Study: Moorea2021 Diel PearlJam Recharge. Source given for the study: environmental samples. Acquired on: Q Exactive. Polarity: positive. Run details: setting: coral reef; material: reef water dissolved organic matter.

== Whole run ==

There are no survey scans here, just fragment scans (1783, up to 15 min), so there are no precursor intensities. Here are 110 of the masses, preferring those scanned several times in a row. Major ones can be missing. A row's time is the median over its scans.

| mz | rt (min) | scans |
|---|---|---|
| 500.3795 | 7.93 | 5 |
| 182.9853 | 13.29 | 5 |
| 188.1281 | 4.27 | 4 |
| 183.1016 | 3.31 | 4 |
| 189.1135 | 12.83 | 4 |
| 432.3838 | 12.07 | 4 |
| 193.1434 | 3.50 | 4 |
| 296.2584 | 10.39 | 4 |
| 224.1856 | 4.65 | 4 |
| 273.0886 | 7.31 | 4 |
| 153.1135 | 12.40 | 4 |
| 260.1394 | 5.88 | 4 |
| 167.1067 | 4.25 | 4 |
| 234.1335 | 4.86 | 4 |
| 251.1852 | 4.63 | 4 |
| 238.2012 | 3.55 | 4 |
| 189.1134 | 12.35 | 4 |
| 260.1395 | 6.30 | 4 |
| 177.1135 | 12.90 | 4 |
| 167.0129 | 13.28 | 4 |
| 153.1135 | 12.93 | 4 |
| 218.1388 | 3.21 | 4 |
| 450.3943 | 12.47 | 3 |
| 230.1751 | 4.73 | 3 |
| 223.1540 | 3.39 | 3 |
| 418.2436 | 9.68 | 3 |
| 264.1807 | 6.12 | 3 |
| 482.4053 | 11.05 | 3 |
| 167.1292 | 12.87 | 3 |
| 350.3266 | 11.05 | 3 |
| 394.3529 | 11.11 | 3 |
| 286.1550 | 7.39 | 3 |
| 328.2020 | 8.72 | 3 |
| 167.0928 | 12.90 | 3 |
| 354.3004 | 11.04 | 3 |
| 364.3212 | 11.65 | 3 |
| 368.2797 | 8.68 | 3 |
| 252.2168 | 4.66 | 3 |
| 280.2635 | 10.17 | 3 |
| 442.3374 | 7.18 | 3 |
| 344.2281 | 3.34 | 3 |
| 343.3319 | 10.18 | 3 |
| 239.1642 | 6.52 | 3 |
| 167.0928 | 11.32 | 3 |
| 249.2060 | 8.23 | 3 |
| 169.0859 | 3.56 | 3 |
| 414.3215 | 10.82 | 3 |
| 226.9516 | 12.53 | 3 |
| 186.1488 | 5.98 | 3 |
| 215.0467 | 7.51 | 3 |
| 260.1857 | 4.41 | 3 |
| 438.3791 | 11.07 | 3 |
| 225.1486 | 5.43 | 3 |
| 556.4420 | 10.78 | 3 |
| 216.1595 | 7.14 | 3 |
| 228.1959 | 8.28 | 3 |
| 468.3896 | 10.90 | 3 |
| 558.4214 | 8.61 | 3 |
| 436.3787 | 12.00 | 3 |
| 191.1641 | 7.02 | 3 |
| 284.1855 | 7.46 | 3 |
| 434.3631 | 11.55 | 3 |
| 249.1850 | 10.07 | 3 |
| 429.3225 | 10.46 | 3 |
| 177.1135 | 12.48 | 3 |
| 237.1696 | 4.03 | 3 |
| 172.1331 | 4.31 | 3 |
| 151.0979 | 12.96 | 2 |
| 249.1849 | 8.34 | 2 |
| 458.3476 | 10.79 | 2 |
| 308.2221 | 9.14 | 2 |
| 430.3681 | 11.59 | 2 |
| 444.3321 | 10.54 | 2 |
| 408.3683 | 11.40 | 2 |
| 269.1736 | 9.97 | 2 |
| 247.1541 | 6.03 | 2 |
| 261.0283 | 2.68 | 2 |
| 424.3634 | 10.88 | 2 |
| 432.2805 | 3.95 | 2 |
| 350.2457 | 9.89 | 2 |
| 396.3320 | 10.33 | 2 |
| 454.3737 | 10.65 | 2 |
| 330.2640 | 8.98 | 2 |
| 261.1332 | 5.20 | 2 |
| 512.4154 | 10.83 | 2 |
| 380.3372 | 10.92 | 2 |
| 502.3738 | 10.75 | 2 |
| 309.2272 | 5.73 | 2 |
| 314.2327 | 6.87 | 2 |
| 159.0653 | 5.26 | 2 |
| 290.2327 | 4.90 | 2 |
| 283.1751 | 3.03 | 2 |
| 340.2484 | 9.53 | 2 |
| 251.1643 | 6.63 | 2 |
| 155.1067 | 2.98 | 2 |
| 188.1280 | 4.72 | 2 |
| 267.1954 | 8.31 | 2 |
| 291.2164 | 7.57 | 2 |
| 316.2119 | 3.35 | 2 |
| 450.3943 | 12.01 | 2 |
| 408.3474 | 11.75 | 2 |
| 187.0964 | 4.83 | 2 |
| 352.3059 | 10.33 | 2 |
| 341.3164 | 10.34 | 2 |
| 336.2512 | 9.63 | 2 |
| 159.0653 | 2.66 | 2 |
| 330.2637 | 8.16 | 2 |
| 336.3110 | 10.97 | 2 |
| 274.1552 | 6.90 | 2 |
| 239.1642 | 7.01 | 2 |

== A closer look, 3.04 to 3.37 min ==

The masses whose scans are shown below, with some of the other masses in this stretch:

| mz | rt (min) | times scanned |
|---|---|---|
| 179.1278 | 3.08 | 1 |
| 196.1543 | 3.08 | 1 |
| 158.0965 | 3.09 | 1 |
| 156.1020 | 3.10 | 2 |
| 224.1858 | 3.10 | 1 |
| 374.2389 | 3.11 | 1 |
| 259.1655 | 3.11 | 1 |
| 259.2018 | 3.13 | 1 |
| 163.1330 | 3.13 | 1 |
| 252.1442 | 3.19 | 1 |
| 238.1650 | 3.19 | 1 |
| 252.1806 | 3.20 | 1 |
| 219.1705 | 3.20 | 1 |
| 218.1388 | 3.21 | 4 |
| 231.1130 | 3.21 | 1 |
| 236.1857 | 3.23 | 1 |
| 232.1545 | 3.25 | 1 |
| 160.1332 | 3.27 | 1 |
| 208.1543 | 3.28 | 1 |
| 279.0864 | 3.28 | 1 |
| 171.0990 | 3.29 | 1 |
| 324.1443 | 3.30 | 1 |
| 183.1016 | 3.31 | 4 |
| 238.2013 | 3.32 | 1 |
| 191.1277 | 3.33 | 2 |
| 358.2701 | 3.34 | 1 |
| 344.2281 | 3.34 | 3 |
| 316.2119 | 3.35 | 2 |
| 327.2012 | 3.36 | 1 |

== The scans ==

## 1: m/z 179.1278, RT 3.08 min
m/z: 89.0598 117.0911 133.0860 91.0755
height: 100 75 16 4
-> Ion formula C8H19O4+; adduct and structure open.
Peak formulas, by exact mass: 133.0860 C6H13O3+ (loss of C2H6O); 117.0911 C6H13O2+ (loss of C2H6O2); 89.0598 C4H9O2+ (loss of C4H10O2)

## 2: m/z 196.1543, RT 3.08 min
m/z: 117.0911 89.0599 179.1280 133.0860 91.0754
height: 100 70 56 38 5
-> [M+NH4]+ of C8H18O4, probably 2-[2-(2-Ethoxyethoxy)ethoxy]ethanol, CCOCCOCCOCCO.
Candidates for C8H18O4 [M+NH4]+, with the chance of each: 2-[2-(2-Ethoxyethoxy)ethoxy]ethanol, CCOCCOCCOCCO, p=74%; something else, p=26%
Peak formulas, by exact mass: 179.1280 C8H19O4+ (loss of NH3); 133.0860 C6H13O3+; 117.0911 C6H13O2+ from *CCOCCOCC; 91.0754 C4H11O2+; 89.0599 C4H9O2+

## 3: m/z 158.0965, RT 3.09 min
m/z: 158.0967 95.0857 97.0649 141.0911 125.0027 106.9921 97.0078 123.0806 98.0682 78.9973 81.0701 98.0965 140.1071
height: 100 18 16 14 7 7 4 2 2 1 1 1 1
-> No confident match or formula.

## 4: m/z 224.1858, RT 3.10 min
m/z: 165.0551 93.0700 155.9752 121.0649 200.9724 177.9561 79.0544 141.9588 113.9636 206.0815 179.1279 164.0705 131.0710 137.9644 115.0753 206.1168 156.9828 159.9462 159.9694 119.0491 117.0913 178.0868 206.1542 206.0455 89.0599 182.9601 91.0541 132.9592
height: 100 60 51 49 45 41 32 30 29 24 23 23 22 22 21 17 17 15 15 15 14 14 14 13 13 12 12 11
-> Tentative composition C10H26NO4+.

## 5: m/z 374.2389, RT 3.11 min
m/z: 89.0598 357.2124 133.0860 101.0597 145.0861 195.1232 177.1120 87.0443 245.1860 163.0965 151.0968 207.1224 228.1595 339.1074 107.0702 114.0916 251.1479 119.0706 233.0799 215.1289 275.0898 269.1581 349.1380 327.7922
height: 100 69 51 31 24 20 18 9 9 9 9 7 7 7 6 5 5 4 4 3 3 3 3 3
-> Ion C15H36NO9+, likely [M+NH4]+ of C15H32O9; structure open.
Peak formulas, by exact mass: 357.2124 C15H33O9+ (loss of NH3); 228.1595 C12H22NO3+; 195.1232 C8H19O5+; 177.1120 C8H17O4+; 163.0965 C7H15O4+; 151.0968 C6H15O4+; 145.0861 C7H13O3+; 133.0860 C6H13O3+; 119.0706 C5H11O3+; 107.0702 C4H11O3+; 101.0597 C5H9O2+; 89.0598 C4H9O2+; 87.0443 C4H7O2+

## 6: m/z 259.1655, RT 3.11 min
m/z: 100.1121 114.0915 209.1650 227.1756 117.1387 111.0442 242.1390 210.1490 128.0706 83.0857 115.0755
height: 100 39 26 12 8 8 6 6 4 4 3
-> Ion formula C12H23N2O4+; adduct and structure open.
Peak formulas, by exact mass: 242.1390 C12H20NO4+ (loss of NH3); 128.0706 C6H10NO2+; 117.1387 C6H17N2+; 114.0915 C6H12NO+; 111.0442 C6H7O2+; 100.1121 C6H14N+; 83.0857 C6H11+

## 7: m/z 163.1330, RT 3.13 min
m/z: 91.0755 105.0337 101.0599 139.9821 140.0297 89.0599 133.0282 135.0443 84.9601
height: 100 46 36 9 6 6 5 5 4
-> Ion C8H19O3+, likely [M+H]+ of C8H18O3; structure open.
Peak formulas, by exact mass: 101.0599 C5H9O2+; 91.0755 C4H11O2+ (loss of C4H8O); 89.0599 C4H9O2+ (loss of C4H10O)

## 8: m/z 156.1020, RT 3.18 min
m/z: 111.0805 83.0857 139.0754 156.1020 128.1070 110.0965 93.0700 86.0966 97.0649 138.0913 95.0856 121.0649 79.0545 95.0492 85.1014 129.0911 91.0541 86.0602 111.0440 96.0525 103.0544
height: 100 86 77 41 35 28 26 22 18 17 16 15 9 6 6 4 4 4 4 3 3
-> Level 3: related to the [M+H-H2O]+ ion of Norepinephrine, NCC(O)c1ccc(O)c(O)c1, with +H4 (+4.0313 Da). 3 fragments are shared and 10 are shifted. Ion formula C8H14NO2+. The link is tentative.
Peak formulas, by exact mass: 156.1020 C8H14NO2+ (precursor); 139.0754 C8H11O2+ (loss of NH3); 138.0913 C8H12NO+ (loss of H2O); 129.0911 C7H13O2+ (loss of HCN); 128.1070 C7H14NO+ (loss of CO); 111.0805 C7H11O+ (loss of CH3NO); 111.0440 C6H7O2+ (loss of C2H7N); 110.0965 C7H12N+ (loss of CH2O2); 97.0649 C6H9O+ (loss of C2H5NO); 95.0856 C7H11+ (loss of CH3NO2); 95.0492 C6H7O+ (loss of C2H7NO); 93.0700 C7H9+ (loss of CH5NO2); 91.0541 C7H7+; 85.1014 C6H13+ (loss of C2HNO2); 83.0857 C6H11+ (loss of C2H3NO2); 79.0545 C6H7+ (loss of C2H7NO2)

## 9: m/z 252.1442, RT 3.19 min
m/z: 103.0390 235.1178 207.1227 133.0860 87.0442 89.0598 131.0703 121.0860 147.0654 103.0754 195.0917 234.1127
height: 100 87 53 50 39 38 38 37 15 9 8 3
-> Ion C10H22NO6+, likely [M+NH4]+ of C10H18O6; structure open.
Candidates for C10H18O6 [M+NH4]+, with the chance of each: O=C1COCCOCCOCCOCCO1 (in silico), p=17%; OCCOC=COC=COCCOCCO, p=8%; something else, p=75%
Peak formulas, by exact mass: 235.1178 C10H19O6+ (loss of NH3); 207.1227 C9H19O5+ (loss of CH3NO); 147.0654 C6H11O4+; 133.0860 C6H13O3+; 131.0703 C6H11O3+; 121.0860 C5H13O3+; 103.0754 C5H11O2+; 103.0390 C4H7O3+; 89.0598 C4H9O2+; 87.0442 C4H7O2+

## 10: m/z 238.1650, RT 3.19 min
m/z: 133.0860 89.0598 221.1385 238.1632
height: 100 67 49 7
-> Ion formula C10H24NO5+; adduct and structure open.
Peak formulas, by exact mass: 238.1632 C10H24NO5+ (precursor); 221.1385 C10H21O5+ (loss of NH3); 133.0860 C6H13O3+; 89.0598 C4H9O2+

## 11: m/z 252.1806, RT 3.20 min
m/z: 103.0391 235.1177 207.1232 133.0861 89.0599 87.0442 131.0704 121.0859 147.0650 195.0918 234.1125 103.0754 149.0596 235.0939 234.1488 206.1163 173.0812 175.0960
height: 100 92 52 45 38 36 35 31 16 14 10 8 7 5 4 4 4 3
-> Ion formula C11H26NO5+; adduct and structure open.
Peak formulas, by exact mass: 207.1232 C9H19O5+ (loss of C2H7N); 133.0861 C6H13O3+; 131.0704 C6H11O3+; 121.0859 C5H13O3+; 103.0754 C5H11O2+; 103.0391 C4H7O3+; 89.0599 C4H9O2+; 87.0442 C4H7O2+

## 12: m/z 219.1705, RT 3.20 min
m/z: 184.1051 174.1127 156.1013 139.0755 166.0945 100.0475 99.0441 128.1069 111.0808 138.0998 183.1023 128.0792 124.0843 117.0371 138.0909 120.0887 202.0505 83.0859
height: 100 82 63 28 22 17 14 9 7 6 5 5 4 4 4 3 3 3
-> Ion C10H23N2O3+, likely [M+NH4]+ of C10H19NO3; structure open.

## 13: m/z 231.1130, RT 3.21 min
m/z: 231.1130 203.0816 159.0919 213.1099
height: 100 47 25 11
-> Ion C13H15N2O2+, likely [M+H]+ of C13H14N2O2; structure open.
Candidates for C13H14N2O2 [M+H]+, with the chance of each: ethyl 1-methyl-3-phenylpyrazole-5-carboxylate, CCOC(=O)c1cc(-c2ccccc2)nn1C, p=26%; ethyl 5-methyl-1-phenylpyrazole-4-carboxylate, CCOC(=O)c1cnn(-c2ccccc2)c1C, p=8%; ethyl 2,3-dimethylquinoxaline-6-carboxylate, CCOC(=O)c1ccc2nc(C)c(C)nc2c1, p=4%; something else, p=62%
Peak formulas, by exact mass: 231.1130 C13H15N2O2+ (precursor); 203.0816 C11H11N2O2+ (loss of C2H4); 159.0919 C10H11N2+ (loss of C3H4O2)

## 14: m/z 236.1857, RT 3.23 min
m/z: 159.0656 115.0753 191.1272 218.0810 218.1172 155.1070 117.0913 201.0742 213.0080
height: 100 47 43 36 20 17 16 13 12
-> Tentative composition C11H26NO4+.

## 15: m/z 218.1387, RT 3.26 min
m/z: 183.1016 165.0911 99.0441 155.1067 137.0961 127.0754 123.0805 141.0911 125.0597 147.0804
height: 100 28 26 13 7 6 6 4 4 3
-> Ion formula C10H20NO4+; adduct and structure open.
Peak formulas, by exact mass: 183.1016 C10H15O3+ (loss of H2O + NH3); 165.0911 C10H13O2+ (loss of 2 H2O + NH3); 155.1067 C9H15O2+ (loss of CH5NO2); 141.0911 C8H13O2+ (loss of C2H7NO2); 137.0961 C9H13O+; 127.0754 C7H11O2+ (loss of C3H9NO2); 123.0805 C8H11O+; 99.0441 C5H7O2+

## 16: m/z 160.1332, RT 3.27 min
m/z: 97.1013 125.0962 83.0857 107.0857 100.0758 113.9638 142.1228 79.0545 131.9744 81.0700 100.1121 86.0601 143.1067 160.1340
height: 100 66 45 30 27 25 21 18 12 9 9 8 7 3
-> Ion formula C8H18NO2+; adduct and structure open.
Peak formulas, by exact mass: 160.1340 C8H18NO2+ (precursor); 143.1067 C8H15O2+ (loss of NH3); 142.1228 C8H16NO+ (loss of H2O); 125.0962 C8H13O+ (loss of H2O + NH3); 107.0857 C8H11+ (loss of 2 H2O + NH3); 100.1121 C6H14N+ (loss of C2H4O2); 100.0758 C5H10NO+ (loss of C3H8O); 97.1013 C7H13+ (loss of CH5NO2); 86.0601 C4H8NO+ (loss of C4H10O); 83.0857 C6H11+ (loss of C2H7NO2); 81.0700 C6H9+; 79.0545 C6H7+

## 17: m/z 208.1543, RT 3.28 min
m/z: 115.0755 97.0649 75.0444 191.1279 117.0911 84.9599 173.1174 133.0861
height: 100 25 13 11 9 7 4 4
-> Ion C9H22NO4+, likely [M+NH4]+ of C9H18O4; structure open.
Peak formulas, by exact mass: 191.1279 C9H19O4+ (loss of NH3); 173.1174 C9H17O3+ (loss of H2O + NH3); 117.0911 C6H13O2+ (loss of C3H9NO2); 115.0755 C6H11O2+; 97.0649 C6H9O+; 75.0444 C3H7O2+

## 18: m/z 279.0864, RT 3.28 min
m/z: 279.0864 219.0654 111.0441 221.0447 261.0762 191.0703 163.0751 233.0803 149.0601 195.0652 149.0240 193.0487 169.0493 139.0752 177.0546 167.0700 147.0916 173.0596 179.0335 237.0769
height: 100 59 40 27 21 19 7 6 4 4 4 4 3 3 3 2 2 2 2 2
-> Ion formula C14H15O6+; adduct and structure open.
Peak formulas, by exact mass: 279.0864 C14H15O6+ (precursor); 261.0762 C14H13O5+ (loss of H2O); 233.0803 C13H13O4+ (loss of CH2O2); 221.0447 C11H9O5+ (loss of C3H6O); 219.0654 C12H11O4+ (loss of C2H4O2); 195.0652 C10H11O4+ (loss of C4H4O2); 193.0487 C10H9O4+ (loss of C4H6O2); 191.0703 C11H11O3+ (loss of C3H4O3); 177.0546 C10H9O3+; 169.0493 C8H9O4+; 163.0751 C10H11O2+; 149.0601 C9H9O2+; 149.0240 C8H5O3+; 139.0752 C8H11O2+; 111.0441 C6H7O2+

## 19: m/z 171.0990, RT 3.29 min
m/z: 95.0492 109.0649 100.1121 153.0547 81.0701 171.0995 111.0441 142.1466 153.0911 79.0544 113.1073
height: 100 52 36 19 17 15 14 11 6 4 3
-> Ion formula C7H16NaO3+; adduct and structure open. Another ion of the same compound would help confirm this.

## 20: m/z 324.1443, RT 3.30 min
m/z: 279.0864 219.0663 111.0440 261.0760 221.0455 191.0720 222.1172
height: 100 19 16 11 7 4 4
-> Tentative composition C16H22NO6+.
Peak formulas, by exact mass: 279.0864 C14H15O6+ (loss of C2H7N); 261.0760 C14H13O5+; 221.0455 C11H9O5+; 111.0440 C6H7O2+

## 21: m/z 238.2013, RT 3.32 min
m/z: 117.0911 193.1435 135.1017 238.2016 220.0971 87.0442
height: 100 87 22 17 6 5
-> Tentative composition C11H28NO4+.
Candidates for C11H24O4 [M+NH4]+, with the chance of each: 1-[1-(1-ethoxypropan-2-yloxy)propan-2-yloxy]propan-2-ol, CCOCC(C)OCC(C)OCC(C)O, p=13%; 3-[3-(3-ethoxypropoxy)propoxy]propan-1-ol, CCOCCCOCCCOCCCO, p=5%; something else, p=82%
Peak formulas, by exact mass: 238.2016 C11H28NO4+ (precursor); 193.1435 C9H21O4+ (loss of C2H7N); 135.1017 C6H15O3+; 117.0911 C6H13O2+; 87.0442 C4H7O2+

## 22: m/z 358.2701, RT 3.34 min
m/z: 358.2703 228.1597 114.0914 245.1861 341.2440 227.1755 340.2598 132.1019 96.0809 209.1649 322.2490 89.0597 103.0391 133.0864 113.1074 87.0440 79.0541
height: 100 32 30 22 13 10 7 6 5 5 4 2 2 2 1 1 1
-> [M+H]+ of C18H35N3O4, probably 6-[6-(6-aminohexanoylamino)hexanoylamino]hexanoic acid, NCCCCCC(=O)NCCCCCC(=O)NCCCCCC(=O)O.
Candidates for C18H35N3O4 [M+H]+, with the chance of each: 6-[6-(6-aminohexanoylamino)hexanoylamino]hexanoic acid, NCCCCCC(=O)NCCCCCC(=O)NCCCCCC(=O)O, p=71%; something else, p=29%
Peak formulas, by exact mass: 358.2703 C18H36N3O4+ (precursor); 341.2440 C18H33N2O4+ (loss of NH3); 340.2598 C18H34N3O3+ (loss of H2O); 322.2490 C18H32N3O2+ (loss of 2 H2O); 245.1861 C12H25N2O3+ from *NCCCCCC(=O)NCCCCCC(=O)O; 228.1597 C12H22NO3+ from *CCCCCC(=O)NCCCCCC(=O)O; 227.1755 C12H23N2O2+ from *C(=O)CCCCCNC(=O)CCCCCN; 209.1649 C12H21N2O+; 132.1019 C6H14NO2+ from *NCCCCCC(=O)O; 114.0914 C6H12NO+ from *C(=O)CCCCCN; 103.0391 C4H7O3+; 96.0809 C6H10N+

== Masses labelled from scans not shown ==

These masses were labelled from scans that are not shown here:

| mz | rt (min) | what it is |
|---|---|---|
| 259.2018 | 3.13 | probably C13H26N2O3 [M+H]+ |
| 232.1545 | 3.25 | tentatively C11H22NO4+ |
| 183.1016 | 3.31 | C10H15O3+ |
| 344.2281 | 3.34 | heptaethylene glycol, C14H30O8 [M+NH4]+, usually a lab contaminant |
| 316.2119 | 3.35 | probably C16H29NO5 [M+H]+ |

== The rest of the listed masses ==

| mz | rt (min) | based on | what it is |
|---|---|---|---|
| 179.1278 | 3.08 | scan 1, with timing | probably [M+H]+ of the molecule that gives 196.1543 (likely 2-[2-(2-Ethoxyethoxy)ethoxy]ethanol), usually a lab contaminant |
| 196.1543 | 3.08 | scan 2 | likely 2-[2-(2-Ethoxyethoxy)ethoxy]ethanol, C8H18O4 [M+NH4]+, usually a lab contaminant |
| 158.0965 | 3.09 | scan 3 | unassigned |
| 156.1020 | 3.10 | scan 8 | C8H14NO2+ |
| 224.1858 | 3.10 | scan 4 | tentatively C10H26NO4+ |
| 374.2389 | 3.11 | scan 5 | probably C15H32O9 [M+NH4]+, in a PEG-type series, so probably a contaminant |
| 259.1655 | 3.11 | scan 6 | C12H23N2O4+ |
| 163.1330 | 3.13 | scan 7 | probably C8H18O3 [M+H]+ |
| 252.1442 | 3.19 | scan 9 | probably C10H18O6 [M+NH4]+ |
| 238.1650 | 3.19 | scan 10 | C10H24NO5+ |
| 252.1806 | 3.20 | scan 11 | C11H26NO5+ |
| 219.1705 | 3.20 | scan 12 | probably C10H19NO3 [M+NH4]+ |
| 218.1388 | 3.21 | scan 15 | C10H20NO4+ |
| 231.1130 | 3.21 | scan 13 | probably C13H14N2O2 [M+H]+ |
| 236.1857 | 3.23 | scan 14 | tentatively C11H26NO4+ |
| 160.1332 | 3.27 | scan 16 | C8H18NO2+ |
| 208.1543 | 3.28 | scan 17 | probably C9H18O4 [M+NH4]+ |
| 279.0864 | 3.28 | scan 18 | C14H15O6+ |
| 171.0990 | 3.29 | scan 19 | probably C7H16NaO3+ |
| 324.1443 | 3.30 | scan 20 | tentatively C16H22NO6+ |
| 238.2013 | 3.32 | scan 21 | tentatively C11H28NO4+ |
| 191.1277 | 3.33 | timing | probably [M+H]+ of the molecule that gives 208.1543 (C9H18O4) |
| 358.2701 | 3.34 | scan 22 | likely 6-[6-(6-aminohexanoylamino)hexanoylamino]hexanoic acid, C18H35N3O4 [M+H]+, usually a lab contaminant |
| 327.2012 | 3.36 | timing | probably [M+H]+ of the molecule that gives 344.2281 (heptaethylene glycol), usually a lab contaminant |

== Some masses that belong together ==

- At 3.08 min, 2 masses probably come from one molecule, likely 2-[2-(2-Ethoxyethoxy)ethoxy]ethanol (C8H18O4), usually a lab contaminant: 196.1543 [M+NH4]+ and 179.1278 [M+H]+.
- At 3.28 min, 2 masses probably come from one molecule, C9H18O4: 208.1543 [M+NH4]+ and 191.1277 [M+H]+.
- At 3.34 min, 2 masses probably come from one molecule, heptaethylene glycol (C14H30O8), usually a lab contaminant: 344.2281 [M+NH4]+ and 327.2012 [M+H]+.